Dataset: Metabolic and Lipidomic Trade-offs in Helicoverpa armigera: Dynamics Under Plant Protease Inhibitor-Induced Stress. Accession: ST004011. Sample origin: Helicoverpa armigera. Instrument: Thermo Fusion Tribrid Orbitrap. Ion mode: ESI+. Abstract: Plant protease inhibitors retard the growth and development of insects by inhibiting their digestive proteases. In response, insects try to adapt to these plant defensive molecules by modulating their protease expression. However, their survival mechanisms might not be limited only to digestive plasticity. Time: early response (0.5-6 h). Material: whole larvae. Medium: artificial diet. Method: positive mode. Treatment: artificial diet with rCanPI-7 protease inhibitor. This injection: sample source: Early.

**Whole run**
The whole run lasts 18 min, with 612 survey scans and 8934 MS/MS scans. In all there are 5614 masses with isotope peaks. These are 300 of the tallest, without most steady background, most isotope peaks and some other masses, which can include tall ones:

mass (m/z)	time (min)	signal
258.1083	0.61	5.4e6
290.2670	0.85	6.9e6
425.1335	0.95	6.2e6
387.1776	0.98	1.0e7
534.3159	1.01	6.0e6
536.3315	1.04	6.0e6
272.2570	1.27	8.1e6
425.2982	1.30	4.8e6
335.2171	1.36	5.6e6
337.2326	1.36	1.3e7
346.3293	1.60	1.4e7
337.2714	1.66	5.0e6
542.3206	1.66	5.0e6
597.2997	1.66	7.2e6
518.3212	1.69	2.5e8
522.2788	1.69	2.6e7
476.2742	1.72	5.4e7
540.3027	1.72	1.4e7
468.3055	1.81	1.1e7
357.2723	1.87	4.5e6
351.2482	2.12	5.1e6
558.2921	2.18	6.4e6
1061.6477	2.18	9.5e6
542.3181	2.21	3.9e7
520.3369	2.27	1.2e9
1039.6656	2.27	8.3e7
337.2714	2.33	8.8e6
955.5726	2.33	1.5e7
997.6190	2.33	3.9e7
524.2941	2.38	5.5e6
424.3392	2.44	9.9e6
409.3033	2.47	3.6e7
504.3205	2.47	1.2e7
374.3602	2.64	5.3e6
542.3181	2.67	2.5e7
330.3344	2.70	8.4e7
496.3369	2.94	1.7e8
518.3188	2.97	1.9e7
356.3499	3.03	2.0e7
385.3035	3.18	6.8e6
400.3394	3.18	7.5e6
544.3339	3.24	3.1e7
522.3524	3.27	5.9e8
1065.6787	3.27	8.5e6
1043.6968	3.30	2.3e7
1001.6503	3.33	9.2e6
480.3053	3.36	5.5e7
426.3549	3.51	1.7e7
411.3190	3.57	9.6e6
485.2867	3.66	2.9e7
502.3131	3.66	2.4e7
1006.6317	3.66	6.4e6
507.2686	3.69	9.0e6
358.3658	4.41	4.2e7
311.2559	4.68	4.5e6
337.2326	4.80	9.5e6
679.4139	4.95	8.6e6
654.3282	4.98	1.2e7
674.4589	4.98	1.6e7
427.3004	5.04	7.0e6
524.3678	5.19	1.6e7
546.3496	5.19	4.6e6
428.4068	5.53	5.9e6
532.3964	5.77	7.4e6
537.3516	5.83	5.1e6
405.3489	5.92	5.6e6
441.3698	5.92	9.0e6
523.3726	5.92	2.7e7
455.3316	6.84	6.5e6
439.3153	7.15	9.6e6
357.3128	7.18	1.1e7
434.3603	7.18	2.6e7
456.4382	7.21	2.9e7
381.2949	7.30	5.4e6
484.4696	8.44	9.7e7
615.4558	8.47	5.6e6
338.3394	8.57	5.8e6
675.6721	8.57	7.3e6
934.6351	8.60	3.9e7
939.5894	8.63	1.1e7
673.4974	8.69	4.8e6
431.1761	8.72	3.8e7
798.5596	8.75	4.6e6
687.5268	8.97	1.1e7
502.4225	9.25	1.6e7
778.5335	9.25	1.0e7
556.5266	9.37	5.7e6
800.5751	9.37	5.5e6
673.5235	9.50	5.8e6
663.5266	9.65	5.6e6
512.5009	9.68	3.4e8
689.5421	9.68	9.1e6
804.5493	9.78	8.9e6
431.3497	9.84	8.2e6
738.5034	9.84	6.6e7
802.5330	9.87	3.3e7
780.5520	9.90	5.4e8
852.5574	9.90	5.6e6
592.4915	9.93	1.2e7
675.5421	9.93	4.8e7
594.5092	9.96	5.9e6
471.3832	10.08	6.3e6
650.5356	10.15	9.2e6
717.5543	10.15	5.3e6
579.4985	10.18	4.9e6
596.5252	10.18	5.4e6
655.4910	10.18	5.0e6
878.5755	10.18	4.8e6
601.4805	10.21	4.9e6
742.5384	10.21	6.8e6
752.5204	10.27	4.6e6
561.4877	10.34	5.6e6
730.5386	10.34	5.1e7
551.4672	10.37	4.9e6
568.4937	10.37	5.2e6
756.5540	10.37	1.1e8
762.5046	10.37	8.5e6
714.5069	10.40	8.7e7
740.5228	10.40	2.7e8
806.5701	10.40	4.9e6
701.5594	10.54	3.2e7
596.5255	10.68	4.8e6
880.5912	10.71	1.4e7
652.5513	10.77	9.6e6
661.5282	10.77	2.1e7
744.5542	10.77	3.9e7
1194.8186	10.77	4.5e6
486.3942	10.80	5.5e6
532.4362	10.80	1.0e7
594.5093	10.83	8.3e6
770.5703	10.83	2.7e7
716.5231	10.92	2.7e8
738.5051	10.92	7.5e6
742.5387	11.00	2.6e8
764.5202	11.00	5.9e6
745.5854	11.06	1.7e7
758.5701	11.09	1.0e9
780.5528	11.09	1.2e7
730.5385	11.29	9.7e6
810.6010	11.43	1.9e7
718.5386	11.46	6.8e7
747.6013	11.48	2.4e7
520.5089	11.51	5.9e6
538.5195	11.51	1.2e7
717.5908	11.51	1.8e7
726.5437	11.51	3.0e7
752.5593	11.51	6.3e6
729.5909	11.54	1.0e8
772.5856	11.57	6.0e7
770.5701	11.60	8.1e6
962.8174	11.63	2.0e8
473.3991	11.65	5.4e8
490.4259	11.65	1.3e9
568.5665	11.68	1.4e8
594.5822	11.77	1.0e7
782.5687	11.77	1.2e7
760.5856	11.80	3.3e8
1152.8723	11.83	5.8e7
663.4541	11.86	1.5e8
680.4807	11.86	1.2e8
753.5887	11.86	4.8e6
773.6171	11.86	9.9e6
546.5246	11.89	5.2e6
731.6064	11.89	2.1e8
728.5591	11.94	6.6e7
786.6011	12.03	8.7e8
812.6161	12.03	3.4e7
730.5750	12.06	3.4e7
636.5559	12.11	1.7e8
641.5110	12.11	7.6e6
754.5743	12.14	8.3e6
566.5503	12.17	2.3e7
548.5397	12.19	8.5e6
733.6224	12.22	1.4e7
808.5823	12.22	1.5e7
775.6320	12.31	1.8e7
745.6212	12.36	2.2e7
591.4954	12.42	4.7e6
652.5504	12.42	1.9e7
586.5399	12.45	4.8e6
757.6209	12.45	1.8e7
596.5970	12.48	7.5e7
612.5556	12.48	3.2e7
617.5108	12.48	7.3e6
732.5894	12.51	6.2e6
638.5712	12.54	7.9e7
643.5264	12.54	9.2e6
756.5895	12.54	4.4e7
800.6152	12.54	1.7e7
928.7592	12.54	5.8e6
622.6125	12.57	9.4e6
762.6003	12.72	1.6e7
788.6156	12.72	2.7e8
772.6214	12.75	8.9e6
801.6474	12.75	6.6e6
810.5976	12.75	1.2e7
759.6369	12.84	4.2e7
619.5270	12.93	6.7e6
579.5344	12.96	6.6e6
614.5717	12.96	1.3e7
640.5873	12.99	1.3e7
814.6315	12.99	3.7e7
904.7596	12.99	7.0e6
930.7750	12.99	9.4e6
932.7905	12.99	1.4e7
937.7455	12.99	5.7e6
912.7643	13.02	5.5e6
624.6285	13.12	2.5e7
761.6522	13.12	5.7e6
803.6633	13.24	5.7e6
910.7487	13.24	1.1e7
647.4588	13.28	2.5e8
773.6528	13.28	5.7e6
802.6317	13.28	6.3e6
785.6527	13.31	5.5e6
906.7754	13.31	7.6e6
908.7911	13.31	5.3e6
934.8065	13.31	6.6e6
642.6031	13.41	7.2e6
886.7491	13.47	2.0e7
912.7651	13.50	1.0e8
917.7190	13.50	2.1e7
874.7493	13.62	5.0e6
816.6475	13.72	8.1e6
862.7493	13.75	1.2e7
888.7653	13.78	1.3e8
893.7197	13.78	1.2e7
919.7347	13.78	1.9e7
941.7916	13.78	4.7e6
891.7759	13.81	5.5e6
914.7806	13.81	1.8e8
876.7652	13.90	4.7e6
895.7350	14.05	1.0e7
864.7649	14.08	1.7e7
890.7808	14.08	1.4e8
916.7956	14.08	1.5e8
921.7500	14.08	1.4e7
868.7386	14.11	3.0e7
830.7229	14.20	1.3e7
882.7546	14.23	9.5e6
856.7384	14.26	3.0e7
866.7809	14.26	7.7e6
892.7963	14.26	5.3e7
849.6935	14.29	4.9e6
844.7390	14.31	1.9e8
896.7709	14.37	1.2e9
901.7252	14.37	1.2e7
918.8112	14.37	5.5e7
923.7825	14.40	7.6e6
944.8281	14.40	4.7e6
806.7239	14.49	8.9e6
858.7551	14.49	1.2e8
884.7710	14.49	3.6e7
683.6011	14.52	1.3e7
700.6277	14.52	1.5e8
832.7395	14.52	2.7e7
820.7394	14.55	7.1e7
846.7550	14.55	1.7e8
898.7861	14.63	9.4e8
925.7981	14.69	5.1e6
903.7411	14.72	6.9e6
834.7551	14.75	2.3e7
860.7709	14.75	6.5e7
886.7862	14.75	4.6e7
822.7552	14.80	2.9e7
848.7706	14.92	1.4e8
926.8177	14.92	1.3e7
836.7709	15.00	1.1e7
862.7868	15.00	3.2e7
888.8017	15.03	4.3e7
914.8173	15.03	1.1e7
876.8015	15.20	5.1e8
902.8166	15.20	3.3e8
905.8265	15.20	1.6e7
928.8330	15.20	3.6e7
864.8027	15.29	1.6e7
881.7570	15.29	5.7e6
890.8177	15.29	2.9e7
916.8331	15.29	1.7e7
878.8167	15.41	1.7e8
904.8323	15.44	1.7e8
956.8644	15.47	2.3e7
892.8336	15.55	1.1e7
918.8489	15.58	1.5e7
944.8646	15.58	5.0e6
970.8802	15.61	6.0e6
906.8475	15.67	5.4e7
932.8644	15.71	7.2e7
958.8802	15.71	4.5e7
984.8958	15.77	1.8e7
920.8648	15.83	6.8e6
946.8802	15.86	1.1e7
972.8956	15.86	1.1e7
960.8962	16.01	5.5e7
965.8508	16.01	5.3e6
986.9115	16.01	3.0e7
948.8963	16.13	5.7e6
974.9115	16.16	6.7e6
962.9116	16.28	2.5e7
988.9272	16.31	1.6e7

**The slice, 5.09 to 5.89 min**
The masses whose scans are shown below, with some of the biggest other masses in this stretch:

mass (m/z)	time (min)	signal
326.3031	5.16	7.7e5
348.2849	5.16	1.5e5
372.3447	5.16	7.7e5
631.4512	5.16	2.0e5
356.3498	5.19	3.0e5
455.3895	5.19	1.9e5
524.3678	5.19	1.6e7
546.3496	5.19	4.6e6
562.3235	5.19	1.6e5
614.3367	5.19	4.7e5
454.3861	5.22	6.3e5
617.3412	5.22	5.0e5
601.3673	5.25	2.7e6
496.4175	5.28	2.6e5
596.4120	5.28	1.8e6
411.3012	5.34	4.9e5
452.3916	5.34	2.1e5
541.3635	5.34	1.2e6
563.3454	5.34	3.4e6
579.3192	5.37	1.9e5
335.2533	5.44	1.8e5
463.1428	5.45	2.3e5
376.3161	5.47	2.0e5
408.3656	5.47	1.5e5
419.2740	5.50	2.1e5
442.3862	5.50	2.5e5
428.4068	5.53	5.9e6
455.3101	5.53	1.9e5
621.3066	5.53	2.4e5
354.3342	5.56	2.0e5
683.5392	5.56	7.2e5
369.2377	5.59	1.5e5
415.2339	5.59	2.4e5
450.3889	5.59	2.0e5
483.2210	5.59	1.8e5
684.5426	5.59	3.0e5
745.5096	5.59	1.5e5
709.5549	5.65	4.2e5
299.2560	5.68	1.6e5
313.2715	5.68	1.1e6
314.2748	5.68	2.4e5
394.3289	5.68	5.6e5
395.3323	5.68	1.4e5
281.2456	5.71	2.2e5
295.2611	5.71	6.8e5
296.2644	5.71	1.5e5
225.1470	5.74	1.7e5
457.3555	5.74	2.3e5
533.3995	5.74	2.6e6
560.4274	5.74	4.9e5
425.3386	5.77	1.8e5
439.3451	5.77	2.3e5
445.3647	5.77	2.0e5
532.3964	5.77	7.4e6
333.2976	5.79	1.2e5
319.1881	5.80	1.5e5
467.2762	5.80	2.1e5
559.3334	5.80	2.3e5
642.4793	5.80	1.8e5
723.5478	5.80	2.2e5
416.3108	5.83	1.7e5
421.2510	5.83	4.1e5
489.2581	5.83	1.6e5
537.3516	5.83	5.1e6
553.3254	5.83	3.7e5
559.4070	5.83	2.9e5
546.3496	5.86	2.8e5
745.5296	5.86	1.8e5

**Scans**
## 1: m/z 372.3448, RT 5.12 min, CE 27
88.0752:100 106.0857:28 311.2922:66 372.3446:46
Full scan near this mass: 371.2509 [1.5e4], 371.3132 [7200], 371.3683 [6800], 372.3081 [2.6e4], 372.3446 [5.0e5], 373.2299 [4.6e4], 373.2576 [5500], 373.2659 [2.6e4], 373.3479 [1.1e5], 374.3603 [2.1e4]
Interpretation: Ion C22H46NO3+, likely [M+H]+ of C22H45NO3; structure open. Estimated probability 1.00.
Peak formulas, by exact mass: 88.0752 = C4H10NO+ | 106.0857 = C4H12NO2+ | 311.2922 = C20H39O2+ (C2H7NO lost) | 372.3446 = precursor
Chance of each structure for C22H45NO3 [M+H]+: 2-(2-hydroxyethylamino)ethyl octadecanoate, CCCCCCCCCCCCCCCCCC(=O)OCCNCCO, p=19% | N,N-bis(2-hydroxyethyl)octadecanamide, CCCCCCCCCCCCCCCCCC(=O)N(CCO)CCO, p=16% | something else, p=65%

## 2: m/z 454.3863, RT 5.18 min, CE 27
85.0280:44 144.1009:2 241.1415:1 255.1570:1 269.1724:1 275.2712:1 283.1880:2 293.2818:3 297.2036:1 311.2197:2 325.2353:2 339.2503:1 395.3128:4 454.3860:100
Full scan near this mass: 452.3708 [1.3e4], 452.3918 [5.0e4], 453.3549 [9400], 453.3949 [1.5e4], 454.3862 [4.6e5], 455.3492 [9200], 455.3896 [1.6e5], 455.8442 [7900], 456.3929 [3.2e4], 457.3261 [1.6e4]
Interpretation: Lipid: CAR 20:1 (C27H51NO4, [M+H]+).
Peak formulas, by exact mass: 85.0280 = C4H5O2+ | 144.1009 = C7H14NO2+ | 283.1880 = C16H27O4+ | 293.2818 = C20H37O+ | 325.2353 = C19H33O4+ | 395.3128 = C24H43O4+ (C3H9N lost) | 454.3860 = precursor

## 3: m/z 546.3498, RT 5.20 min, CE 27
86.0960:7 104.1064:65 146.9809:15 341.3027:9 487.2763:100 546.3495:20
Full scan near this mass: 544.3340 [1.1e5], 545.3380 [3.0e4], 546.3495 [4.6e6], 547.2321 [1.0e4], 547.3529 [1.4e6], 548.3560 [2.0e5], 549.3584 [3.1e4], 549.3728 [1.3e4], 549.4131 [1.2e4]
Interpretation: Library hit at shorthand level: LPC 18:0 | C26H54NO7P | [M+Na]+. The spectrum gives chain length, not branching or attachment site.
Peak formulas, by exact mass: 104.1064 = C5H14NO+ | 146.9809 = C2H5NaO4P+ | 341.3027 = C21H41O3+ | 487.2763 = C23H45NaO7P+ (C3H9N lost) | 546.3495 = precursor

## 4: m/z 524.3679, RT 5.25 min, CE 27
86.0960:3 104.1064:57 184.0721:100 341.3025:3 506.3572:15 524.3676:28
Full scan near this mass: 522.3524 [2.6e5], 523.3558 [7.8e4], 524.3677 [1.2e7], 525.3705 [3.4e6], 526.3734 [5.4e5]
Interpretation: Appears at about the same time as scan 3, and the two masses fit one molecule, C26H54NO7P, as [M+Na]+ there and [M+H]+ here. Level 3: LPC 18:0 | C26H54NO7P | [M+H]+. Branching and the place of the chain on the backbone are not determined.
Peak formulas, by exact mass: 104.1064 = C5H14NO+ | 184.0721 = C5H15NO4P+ | 506.3572 = C26H53NO6P+ (H2O lost) | 524.3676 = precursor

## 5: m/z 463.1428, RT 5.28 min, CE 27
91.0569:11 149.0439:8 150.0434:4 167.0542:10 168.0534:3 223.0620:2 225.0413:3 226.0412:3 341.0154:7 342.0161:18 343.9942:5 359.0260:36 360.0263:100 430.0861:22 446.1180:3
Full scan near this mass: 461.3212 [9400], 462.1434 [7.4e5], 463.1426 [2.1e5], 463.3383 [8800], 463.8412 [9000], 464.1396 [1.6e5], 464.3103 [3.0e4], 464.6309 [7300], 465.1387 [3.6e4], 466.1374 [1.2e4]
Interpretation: Reads as siloxane background ion. This scan alone may not settle the call. Estimated probability 0.93.

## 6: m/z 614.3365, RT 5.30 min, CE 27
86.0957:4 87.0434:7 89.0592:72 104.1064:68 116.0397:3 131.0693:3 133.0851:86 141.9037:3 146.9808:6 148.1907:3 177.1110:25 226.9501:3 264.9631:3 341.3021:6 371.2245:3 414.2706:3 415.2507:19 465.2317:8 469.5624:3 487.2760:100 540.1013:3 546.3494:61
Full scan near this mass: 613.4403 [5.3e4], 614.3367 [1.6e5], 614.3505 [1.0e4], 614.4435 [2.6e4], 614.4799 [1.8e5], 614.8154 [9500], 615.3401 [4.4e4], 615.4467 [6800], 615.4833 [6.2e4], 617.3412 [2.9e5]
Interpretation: Fragments with one fitting formula: 104.1064 C5H14NO+, 89.0592 C4H9O2+, 87.0434 C4H7O2+. Often a marker: 104.1064 (choline), 89.0592 (polyethylene glycol unit); isomers are possible. Ranked ion formulas (unconfirmed): C27H52NO14+ 0.44. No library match. The spectrum may be mixed.

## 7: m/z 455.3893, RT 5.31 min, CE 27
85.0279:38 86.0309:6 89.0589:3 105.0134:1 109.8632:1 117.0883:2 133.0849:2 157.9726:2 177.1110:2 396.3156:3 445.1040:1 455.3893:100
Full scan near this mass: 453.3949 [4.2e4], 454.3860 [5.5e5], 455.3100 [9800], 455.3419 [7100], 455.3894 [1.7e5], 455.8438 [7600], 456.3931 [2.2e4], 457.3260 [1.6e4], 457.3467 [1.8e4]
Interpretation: Ion formula C27H52NO4+; adduct and structure open. The selected precursor is its M+1 isotope peak. Estimated probability 0.93.

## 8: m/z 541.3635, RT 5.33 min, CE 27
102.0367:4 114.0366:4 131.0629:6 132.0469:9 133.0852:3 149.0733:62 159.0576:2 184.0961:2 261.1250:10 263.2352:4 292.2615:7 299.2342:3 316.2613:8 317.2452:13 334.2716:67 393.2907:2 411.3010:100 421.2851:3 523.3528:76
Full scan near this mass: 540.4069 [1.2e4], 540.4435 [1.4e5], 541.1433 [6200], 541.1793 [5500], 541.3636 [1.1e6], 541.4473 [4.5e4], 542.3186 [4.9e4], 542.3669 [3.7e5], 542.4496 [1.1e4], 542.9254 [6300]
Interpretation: Ion C29H53N2O5S+, likely [M+H]+ of C29H52N2O5S; structure open. Estimated probability 0.95.
Peak formulas, by exact mass: 114.0366 = C5H8NS+ | 131.0629 = C5H11N2S+ | 132.0469 = C5H10NOS+ | 149.0733 = C5H13N2OS+ | 292.2615 = C19H34NO+ | 316.2613 = C21H34NO+ | 317.2452 = C21H33O2+ | 334.2716 = C21H36NO2+ | 523.3528 = C29H51N2O4S+ (H2O lost)
Chance of each structure for C29H52N2O5S [M+H]+: CCCCCC=CCC=CCCCCCCCC(=O)SCCNC(=O)CCNC(=O)C(O)C(C)(C)CO (in silico), p=20% | something else, p=80%

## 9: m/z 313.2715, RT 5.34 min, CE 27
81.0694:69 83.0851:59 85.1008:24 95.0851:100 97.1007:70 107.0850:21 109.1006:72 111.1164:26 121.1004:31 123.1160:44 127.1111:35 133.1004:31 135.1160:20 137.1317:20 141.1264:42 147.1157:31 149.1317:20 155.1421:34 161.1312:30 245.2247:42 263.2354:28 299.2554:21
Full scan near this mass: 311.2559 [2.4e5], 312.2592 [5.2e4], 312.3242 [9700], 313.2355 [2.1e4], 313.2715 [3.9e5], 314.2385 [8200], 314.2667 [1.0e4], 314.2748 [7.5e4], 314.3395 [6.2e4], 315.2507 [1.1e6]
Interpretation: Ion formula C19H37O3+; adduct and structure open. Estimated probability 0.99. Likely class: Fatty Acyls.
Peak formulas, by exact mass: 81.0694 = C6H9+ | 83.0851 = C6H11+ | 85.1008 = C6H13+ | 95.0851 = C7H11+ | 97.1007 = C7H13+ | 107.0850 = C8H11+ | 109.1006 = C8H13+ | 111.1164 = C8H15+ | 121.1004 = C9H13+ | 123.1160 = C9H15+ | 127.1111 = C8H15O+ | 133.1004 = C10H13+ | 135.1160 = C10H15+ | 137.1317 = C10H17+ | 141.1264 = C9H17O+ | 147.1157 = C11H15+ | 149.1317 = C11H17+ | 155.1421 = C10H19O+ | 161.1312 = C12H17+ | 245.2247 = C18H29+ | 263.2354 = C18H31O+ | 299.2554 = C18H35O3+ (CH2 lost)
Chance of each structure for C19H36O3 [M+H]+: CCCCCCCCC1OC1CCCCCCCC(=O)OC, p=14% | something else, p=86%

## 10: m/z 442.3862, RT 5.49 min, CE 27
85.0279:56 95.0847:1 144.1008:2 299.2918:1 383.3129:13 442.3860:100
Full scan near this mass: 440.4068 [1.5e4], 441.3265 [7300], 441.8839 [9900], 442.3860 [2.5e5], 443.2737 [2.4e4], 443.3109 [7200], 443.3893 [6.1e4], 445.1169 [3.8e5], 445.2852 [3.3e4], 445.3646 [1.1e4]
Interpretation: Ion formula C26H52NO4+; adduct and structure open. Estimated probability 1.00.
Peak formulas, by exact mass: 85.0279 = C4H5O2+ | 383.3129 = C23H43O4+ (C3H9N lost) | 442.3860 = precursor

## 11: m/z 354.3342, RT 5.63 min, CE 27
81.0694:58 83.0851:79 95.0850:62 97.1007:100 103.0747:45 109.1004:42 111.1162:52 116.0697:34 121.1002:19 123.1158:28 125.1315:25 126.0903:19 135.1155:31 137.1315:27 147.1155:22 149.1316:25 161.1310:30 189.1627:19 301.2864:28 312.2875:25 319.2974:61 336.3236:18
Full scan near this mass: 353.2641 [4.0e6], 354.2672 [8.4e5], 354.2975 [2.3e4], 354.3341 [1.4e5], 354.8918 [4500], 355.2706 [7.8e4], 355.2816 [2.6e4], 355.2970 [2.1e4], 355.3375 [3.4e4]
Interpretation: Ion formula C22H44NO2+; adduct and structure open. Estimated probability 0.96.
Peak formulas, by exact mass: 81.0694 = C6H9+ | 83.0851 = C6H11+ | 95.0850 = C7H11+ | 97.1007 = C7H13+ | 103.0747 = C5H11O2+ | 109.1004 = C8H13+ | 111.1162 = C8H15+ | 116.0697 = C5H10NO2+ | 121.1002 = C9H13+ | 123.1158 = C9H15+ | 125.1315 = C9H17+ | 126.0903 = C7H12NO+ | 135.1155 = C10H15+ | 137.1315 = C10H17+ | 147.1155 = C11H15+ | 149.1316 = C11H17+ | 161.1310 = C12H17+ | 189.1627 = C14H21+ | 301.2864 = C22H37+ (2 H2O + NH3 lost) | 312.2875 = C19H38NO2+ (C3H6 lost) | 319.2974 = C22H39O+ (H2O + NH3 lost) | 336.3236 = C22H42NO+ (H2O lost)

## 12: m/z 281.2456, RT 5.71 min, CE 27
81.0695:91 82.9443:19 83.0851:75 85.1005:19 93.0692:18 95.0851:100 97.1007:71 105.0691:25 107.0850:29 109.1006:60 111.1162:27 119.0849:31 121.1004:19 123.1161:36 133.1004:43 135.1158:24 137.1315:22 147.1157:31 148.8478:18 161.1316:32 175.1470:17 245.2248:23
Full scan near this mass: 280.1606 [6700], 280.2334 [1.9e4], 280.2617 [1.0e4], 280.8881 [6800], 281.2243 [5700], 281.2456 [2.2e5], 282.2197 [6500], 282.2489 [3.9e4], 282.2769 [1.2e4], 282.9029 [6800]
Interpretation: Ion formula C18H33O2+; adduct and structure open. Estimated probability 1.00.
Peak formulas, by exact mass: 81.0695 = C6H9+ | 83.0851 = C6H11+ | 85.1005 = C6H13+ | 93.0692 = C7H9+ | 95.0851 = C7H11+ | 97.1007 = C7H13+ | 105.0691 = C8H9+ | 107.0850 = C8H11+ | 109.1006 = C8H13+ | 111.1162 = C8H15+ | 119.0849 = C9H11+ | 121.1004 = C9H13+ | 123.1161 = C9H15+ | 133.1004 = C10H13+ | 135.1158 = C10H15+ | 137.1315 = C10H17+ | 147.1157 = C11H15+ | 245.2248 = C18H29+ (2 H2O lost)

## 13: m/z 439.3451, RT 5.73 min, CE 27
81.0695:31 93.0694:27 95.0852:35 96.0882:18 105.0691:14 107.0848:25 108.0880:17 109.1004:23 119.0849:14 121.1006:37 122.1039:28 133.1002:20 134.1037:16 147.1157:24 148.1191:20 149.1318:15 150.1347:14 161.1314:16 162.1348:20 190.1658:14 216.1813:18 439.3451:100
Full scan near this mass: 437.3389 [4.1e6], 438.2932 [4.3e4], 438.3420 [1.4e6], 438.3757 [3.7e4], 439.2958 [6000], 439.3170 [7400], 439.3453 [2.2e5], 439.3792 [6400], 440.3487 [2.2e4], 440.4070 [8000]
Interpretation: Fragments with one fitting formula: 161.1314 C12H17+, 149.1318 C11H17+, 147.1157 C11H15+, 133.1002 C10H13+, 121.1006 C9H13+, 119.0849 C9H11+, 109.1004 C8H13+, 107.0848 C8H11+, 105.0691 C8H9+, 95.0852 C7H11+, 93.0694 C7H9+, 81.0695 C6H9+. No confident formula. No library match.

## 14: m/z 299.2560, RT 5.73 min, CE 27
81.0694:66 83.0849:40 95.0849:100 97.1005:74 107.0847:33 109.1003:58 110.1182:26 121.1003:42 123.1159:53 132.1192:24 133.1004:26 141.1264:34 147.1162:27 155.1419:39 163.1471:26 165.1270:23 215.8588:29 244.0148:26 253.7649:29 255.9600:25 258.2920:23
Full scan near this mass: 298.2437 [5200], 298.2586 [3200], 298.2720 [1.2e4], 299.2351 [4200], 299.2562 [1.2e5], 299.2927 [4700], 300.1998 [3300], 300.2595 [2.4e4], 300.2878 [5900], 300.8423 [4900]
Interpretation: Ion formula C18H35O3+; adduct and structure open. This scan alone may not settle the call. Estimated probability 0.90.
Peak formulas, by exact mass: 81.0694 = C6H9+ | 83.0849 = C6H11+ | 95.0849 = C7H11+ | 97.1005 = C7H13+ | 107.0847 = C8H11+ | 109.1003 = C8H13+ | 121.1003 = C9H13+ | 123.1159 = C9H15+ | 133.1004 = C10H13+ | 141.1264 = C9H17O+ | 147.1162 = C11H15+ | 155.1419 = C10H19O+ | 163.1471 = C12H19+

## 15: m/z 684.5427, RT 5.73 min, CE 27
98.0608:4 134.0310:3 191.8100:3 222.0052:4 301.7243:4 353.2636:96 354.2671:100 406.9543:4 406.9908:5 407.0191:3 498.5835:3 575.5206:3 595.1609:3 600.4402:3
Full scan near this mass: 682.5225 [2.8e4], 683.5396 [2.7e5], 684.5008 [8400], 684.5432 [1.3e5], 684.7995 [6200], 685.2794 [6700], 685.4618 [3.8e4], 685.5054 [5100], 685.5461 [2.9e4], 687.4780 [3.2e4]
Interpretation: Ion formula probably C38H76NaO8+. The selected precursor is its M+1 isotope peak.

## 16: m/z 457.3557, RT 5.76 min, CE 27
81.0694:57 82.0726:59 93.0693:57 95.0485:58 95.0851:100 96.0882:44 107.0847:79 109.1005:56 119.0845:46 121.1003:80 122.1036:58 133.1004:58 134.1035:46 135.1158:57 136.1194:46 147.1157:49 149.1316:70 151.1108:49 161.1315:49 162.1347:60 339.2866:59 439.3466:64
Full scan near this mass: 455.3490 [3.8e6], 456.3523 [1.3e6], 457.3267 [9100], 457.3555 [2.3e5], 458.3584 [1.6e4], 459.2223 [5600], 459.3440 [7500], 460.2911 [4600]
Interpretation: Fragments with one fitting formula: 161.1315 C12H17+, 149.1316 C11H17+, 147.1157 C11H15+, 135.1158 C10H15+, 133.1004 C10H13+, 121.1003 C9H13+, 119.0845 C9H11+, 109.1005 C8H13+, 107.0847 C8H11+, 95.0851 C7H11+, 93.0693 C7H9+, 81.0694 C6H9+. No confident formula. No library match.

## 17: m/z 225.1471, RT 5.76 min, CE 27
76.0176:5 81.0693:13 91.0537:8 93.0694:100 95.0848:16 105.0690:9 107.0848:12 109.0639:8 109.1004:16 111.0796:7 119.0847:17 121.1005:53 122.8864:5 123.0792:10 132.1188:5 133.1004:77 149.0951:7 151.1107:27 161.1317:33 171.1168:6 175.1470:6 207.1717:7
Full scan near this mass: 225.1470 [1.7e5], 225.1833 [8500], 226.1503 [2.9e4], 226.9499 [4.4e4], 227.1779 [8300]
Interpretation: Ion C13H21O3+, likely [M+H]+ of C13H20O3; structure open. Estimated probability 0.73.
Peak formulas, by exact mass: 81.0693 = C6H9+ | 91.0537 = C7H7+ | 93.0694 = C7H9+ | 95.0848 = C7H11+ | 105.0690 = C8H9+ | 107.0848 = C8H11+ | 109.0639 = C7H9O+ | 109.1004 = C8H13+ | 111.0796 = C7H11O+ | 119.0847 = C9H11+ | 121.1005 = C9H13+ | 123.0792 = C8H11O+ | 133.1004 = C10H13+ (C3H8O3 lost) | 149.0951 = C10H13O+ (C3H8O2 lost) | 151.1107 = C10H15O+ (C3H6O2 lost) | 161.1317 = C12H17+ (CH2O2 + H2O lost) | 171.1168 = C13H15+ (3 H2O lost)

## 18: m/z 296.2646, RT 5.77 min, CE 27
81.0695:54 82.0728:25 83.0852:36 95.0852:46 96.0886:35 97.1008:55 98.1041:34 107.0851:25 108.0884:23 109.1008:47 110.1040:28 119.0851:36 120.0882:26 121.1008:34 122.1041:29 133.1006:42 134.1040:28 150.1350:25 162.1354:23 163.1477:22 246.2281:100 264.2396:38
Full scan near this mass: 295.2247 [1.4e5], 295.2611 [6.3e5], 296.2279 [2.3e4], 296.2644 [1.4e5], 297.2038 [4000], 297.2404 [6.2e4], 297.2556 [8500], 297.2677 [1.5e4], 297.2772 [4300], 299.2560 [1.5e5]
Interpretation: Ion formula probably C19H35O2+. The selected precursor is its M+1 isotope peak. Estimated probability 0.85.

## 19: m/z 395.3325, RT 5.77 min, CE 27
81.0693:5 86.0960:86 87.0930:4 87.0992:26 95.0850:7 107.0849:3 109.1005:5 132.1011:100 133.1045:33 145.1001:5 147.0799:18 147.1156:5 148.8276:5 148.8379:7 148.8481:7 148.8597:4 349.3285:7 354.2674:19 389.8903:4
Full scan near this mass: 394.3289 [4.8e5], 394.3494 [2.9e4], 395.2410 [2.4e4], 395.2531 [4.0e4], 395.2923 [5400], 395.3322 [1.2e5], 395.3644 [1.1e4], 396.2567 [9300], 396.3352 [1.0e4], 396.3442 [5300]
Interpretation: Tentatively the lipid FA 18:2 amide of leucine (C24H43NO3, [M+H]+). The selected precursor is its M+1 isotope peak. Estimated probability 0.51.

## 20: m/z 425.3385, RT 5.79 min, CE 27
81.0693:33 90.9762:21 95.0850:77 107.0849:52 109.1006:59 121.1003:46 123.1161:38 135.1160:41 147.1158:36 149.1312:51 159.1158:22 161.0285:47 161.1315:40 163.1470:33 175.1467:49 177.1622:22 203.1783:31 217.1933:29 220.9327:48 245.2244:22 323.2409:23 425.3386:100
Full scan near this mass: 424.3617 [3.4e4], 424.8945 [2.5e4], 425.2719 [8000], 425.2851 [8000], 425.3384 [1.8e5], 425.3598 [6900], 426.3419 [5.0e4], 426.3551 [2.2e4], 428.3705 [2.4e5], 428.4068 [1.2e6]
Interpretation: Ion formula probably C29H45O2+. Estimated probability 0.53.
Peak formulas, by exact mass: 81.0693 = C6H9+ | 95.0850 = C7H11+ | 107.0849 = C8H11+ | 109.1006 = C8H13+ | 121.1003 = C9H13+ | 123.1161 = C9H15+ | 135.1160 = C10H15+ | 147.1158 = C11H15+ | 149.1312 = C11H17+ | 159.1158 = C12H15+ | 161.1315 = C12H17+ | 163.1470 = C12H19+ | 175.1467 = C13H19+ | 177.1622 = C13H21+ | 203.1783 = C15H23+ | 217.1933 = C16H25+ | 245.2244 = C18H29+ | 425.3386 = precursor

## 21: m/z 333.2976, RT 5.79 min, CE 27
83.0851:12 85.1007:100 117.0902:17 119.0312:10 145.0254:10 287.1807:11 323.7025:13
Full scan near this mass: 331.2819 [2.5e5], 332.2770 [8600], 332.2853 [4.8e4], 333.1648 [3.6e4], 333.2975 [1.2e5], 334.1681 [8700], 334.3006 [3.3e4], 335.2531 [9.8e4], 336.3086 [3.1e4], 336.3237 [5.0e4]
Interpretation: Ion formula probably C19H41O4+. Estimated probability 0.74.
Peak formulas, by exact mass: 83.0851 = C6H11+ | 85.1007 = C6H13+ | 117.0902 = C6H13O2+

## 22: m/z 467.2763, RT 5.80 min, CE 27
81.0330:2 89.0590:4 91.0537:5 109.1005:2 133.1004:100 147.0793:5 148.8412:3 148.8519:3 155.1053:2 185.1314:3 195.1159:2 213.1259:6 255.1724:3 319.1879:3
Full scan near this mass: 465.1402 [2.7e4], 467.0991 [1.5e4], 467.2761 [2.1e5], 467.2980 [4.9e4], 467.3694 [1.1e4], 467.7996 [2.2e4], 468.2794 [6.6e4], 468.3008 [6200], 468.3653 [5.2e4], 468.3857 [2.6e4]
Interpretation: Fragments with one fitting formula: 133.1004 C10H13+. Ranked ion formulas (unconfirmed): C22H44O8P+ 0.35; C29H39O5+ 0.08. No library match.

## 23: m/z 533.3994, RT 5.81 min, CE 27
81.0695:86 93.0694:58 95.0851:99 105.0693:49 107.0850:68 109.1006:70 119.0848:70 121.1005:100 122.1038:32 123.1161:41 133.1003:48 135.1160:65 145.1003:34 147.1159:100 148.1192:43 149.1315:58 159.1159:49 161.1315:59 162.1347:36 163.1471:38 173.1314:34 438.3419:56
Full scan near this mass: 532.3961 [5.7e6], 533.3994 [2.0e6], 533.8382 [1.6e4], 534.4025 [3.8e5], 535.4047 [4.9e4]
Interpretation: Ion C32H54NO5+, likely [M+NH4]+ of C32H50O5; structure open. The selected precursor is its M+1 isotope peak. Estimated probability 0.73.

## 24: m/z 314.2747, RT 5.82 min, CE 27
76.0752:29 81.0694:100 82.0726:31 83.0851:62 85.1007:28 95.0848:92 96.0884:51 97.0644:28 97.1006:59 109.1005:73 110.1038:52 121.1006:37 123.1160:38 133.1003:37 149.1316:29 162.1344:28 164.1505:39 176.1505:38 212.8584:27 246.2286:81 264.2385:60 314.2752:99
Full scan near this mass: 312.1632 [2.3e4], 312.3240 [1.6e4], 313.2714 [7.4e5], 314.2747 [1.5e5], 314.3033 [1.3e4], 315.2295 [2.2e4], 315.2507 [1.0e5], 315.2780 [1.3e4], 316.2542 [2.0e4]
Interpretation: Ion formula probably C19H37O3+. The selected precursor is its M+1 isotope peak.

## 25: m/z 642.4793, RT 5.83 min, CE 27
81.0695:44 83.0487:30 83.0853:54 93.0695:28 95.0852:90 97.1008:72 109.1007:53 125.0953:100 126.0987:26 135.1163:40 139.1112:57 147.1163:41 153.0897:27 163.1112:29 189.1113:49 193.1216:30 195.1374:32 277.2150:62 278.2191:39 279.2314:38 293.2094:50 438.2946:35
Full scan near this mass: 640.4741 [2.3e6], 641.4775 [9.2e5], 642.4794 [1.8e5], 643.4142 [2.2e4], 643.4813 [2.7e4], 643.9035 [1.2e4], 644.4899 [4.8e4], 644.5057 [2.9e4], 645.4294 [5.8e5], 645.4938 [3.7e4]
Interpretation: Fragments with one fitting formula: 147.1163 C11H15+, 135.1163 C10H15+, 109.1007 C8H13+, 97.1008 C7H13+, 95.0852 C7H11+, 93.0695 C7H9+, 83.0853 C6H11+, 81.0695 C6H9+. No confident formula. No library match.

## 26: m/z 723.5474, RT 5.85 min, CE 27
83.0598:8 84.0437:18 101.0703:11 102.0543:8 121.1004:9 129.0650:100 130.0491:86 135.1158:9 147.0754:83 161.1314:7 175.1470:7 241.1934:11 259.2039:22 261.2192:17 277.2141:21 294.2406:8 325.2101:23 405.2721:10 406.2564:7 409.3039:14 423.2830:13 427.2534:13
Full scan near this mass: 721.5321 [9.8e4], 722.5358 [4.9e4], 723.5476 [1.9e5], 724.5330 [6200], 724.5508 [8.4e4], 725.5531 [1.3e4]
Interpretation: Fragments with one fitting formula: 161.1314 C12H17+, 135.1158 C10H15+, 130.0491 C5H8NO3+, 121.1004 C9H13+, 102.0543 C4H8NO2+, 101.0703 C4H9N2O+, 84.0437 C4H6NO+, 83.0598 C4H7N2+. Often a marker: 84.0437 (glutamate or glutamine fragment); isomers are possible. No confident formula. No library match.

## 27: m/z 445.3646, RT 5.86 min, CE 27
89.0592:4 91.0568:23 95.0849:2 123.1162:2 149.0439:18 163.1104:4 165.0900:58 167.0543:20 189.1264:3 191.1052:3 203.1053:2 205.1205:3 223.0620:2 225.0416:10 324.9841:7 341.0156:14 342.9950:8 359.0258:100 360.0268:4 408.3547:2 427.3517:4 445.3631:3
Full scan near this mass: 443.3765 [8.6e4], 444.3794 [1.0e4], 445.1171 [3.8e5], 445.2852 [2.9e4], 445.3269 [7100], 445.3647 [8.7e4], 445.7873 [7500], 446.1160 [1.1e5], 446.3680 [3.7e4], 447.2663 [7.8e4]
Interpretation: Ion formula probably C29H49O3+. Some main peaks are unassigned, so the spectrum may be mixed. The spectrum may be mixed.

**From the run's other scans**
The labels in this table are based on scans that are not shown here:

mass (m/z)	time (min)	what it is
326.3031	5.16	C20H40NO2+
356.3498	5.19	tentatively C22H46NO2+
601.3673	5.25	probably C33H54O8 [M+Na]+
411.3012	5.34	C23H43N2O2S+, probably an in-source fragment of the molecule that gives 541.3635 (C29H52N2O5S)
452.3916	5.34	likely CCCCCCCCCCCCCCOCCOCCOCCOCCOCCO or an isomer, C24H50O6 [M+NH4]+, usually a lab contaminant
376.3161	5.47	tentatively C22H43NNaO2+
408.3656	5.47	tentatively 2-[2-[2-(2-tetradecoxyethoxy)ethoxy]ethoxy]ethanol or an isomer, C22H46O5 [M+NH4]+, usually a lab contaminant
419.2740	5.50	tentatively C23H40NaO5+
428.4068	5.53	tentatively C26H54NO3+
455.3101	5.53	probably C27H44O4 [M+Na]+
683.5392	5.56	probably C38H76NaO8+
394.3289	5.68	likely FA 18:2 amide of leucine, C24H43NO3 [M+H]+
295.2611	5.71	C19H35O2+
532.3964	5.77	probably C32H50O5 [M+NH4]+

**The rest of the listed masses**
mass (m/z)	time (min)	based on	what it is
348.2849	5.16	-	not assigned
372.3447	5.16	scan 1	probably C22H45NO3 [M+H]+
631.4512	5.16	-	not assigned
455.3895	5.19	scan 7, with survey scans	probably an isotope peak of 454.3861
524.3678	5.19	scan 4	LPC 18:0, C26H54NO7P [M+H]+
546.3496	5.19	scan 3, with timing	probably [M+Na]+ of the molecule that gives 524.3678 (LPC 18:0)
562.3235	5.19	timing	probably [M+K]+ of the molecule that gives 524.3678 (LPC 18:0)
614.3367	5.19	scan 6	not assigned
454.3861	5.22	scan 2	CAR 20:1, C27H51NO4 [M+H]+
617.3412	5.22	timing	probably [M+K]+ of the molecule that gives 601.3673 (C33H54O8)
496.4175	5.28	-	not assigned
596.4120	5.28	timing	probably [M+NH4]+ of the molecule that gives 601.3673 (C33H54O8)
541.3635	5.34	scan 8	probably C29H52N2O5S [M+H]+
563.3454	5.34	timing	probably [M+Na]+ of the molecule that gives 541.3635 (C29H52N2O5S)
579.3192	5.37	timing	probably [M+K]+ of the molecule that gives 541.3635 (C29H52N2O5S)
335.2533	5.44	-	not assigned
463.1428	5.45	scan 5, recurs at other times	probably a siloxane background ion (perhaps background, or a peak's tail)
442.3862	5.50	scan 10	C26H52NO4+
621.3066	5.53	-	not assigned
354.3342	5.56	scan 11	C22H44NO2+
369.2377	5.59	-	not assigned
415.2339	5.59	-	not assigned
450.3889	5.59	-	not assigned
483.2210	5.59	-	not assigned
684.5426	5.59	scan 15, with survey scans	probably an isotope peak of 683.5392
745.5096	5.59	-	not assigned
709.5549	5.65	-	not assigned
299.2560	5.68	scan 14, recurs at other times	probably C18H35O3+ (perhaps background, or a peak's tail)
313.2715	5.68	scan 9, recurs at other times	C19H37O3+ (perhaps background, or a peak's tail)
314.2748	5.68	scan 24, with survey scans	probably an isotope peak of 313.2715
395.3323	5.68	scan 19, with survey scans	probably an isotope peak of 394.3289
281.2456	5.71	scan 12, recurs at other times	C18H33O2+ (perhaps background, or a peak's tail)
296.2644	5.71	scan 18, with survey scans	probably an isotope peak of 295.2611
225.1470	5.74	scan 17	probably C13H20O3 [M+H]+
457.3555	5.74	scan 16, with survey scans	probably an isotope peak of 455.3490
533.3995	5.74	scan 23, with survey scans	probably an isotope peak of 532.3964
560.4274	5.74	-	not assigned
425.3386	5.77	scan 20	tentatively C29H45O2+
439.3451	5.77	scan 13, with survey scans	probably an isotope peak of 437.3386
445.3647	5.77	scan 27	tentatively C29H49O3+ (the spectrum may be mixed)
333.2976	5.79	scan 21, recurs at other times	tentatively C19H41O4+ (perhaps background, or a peak's tail)
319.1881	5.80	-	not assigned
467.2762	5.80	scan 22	not assigned
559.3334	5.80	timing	probably [M+2Na-H]+ of the molecule that gives 532.3964 (C32H50O5)
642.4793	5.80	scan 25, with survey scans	probably an isotope peak of 640.4744
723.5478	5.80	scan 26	not assigned
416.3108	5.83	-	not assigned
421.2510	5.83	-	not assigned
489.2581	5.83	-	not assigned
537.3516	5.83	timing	probably [M+Na]+ of the molecule that gives 532.3964 (C32H50O5)
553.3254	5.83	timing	probably [M+K]+ of the molecule that gives 532.3964 (C32H50O5)
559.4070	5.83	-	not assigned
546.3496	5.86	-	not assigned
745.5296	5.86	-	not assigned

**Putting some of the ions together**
- At 5.19 min, 3 masses probably come from one molecule, LPC 18:0 (C26H54NO7P): 524.3678 [M+H]+, 546.3496 [M+Na]+ and 562.3235 [M+K]+.
- At 5.25 min, 3 masses probably come from one molecule, C33H54O8: 601.3673 [M+Na]+, 596.4120 [M+NH4]+ and 617.3412 [M+K]+.
- At 5.34 min, 4 masses probably come from one molecule, C29H52N2O5S: 541.3635 [M+H]+, 563.3454 [M+Na]+, 579.3192 [M+K]+ and 411.3012 fragment.
- At 5.77 min, 4 masses probably come from one molecule, C32H50O5: 532.3964 [M+NH4]+, 537.3516 [M+Na]+, 553.3254 [M+K]+ and 559.3334 [M+2Na-H]+.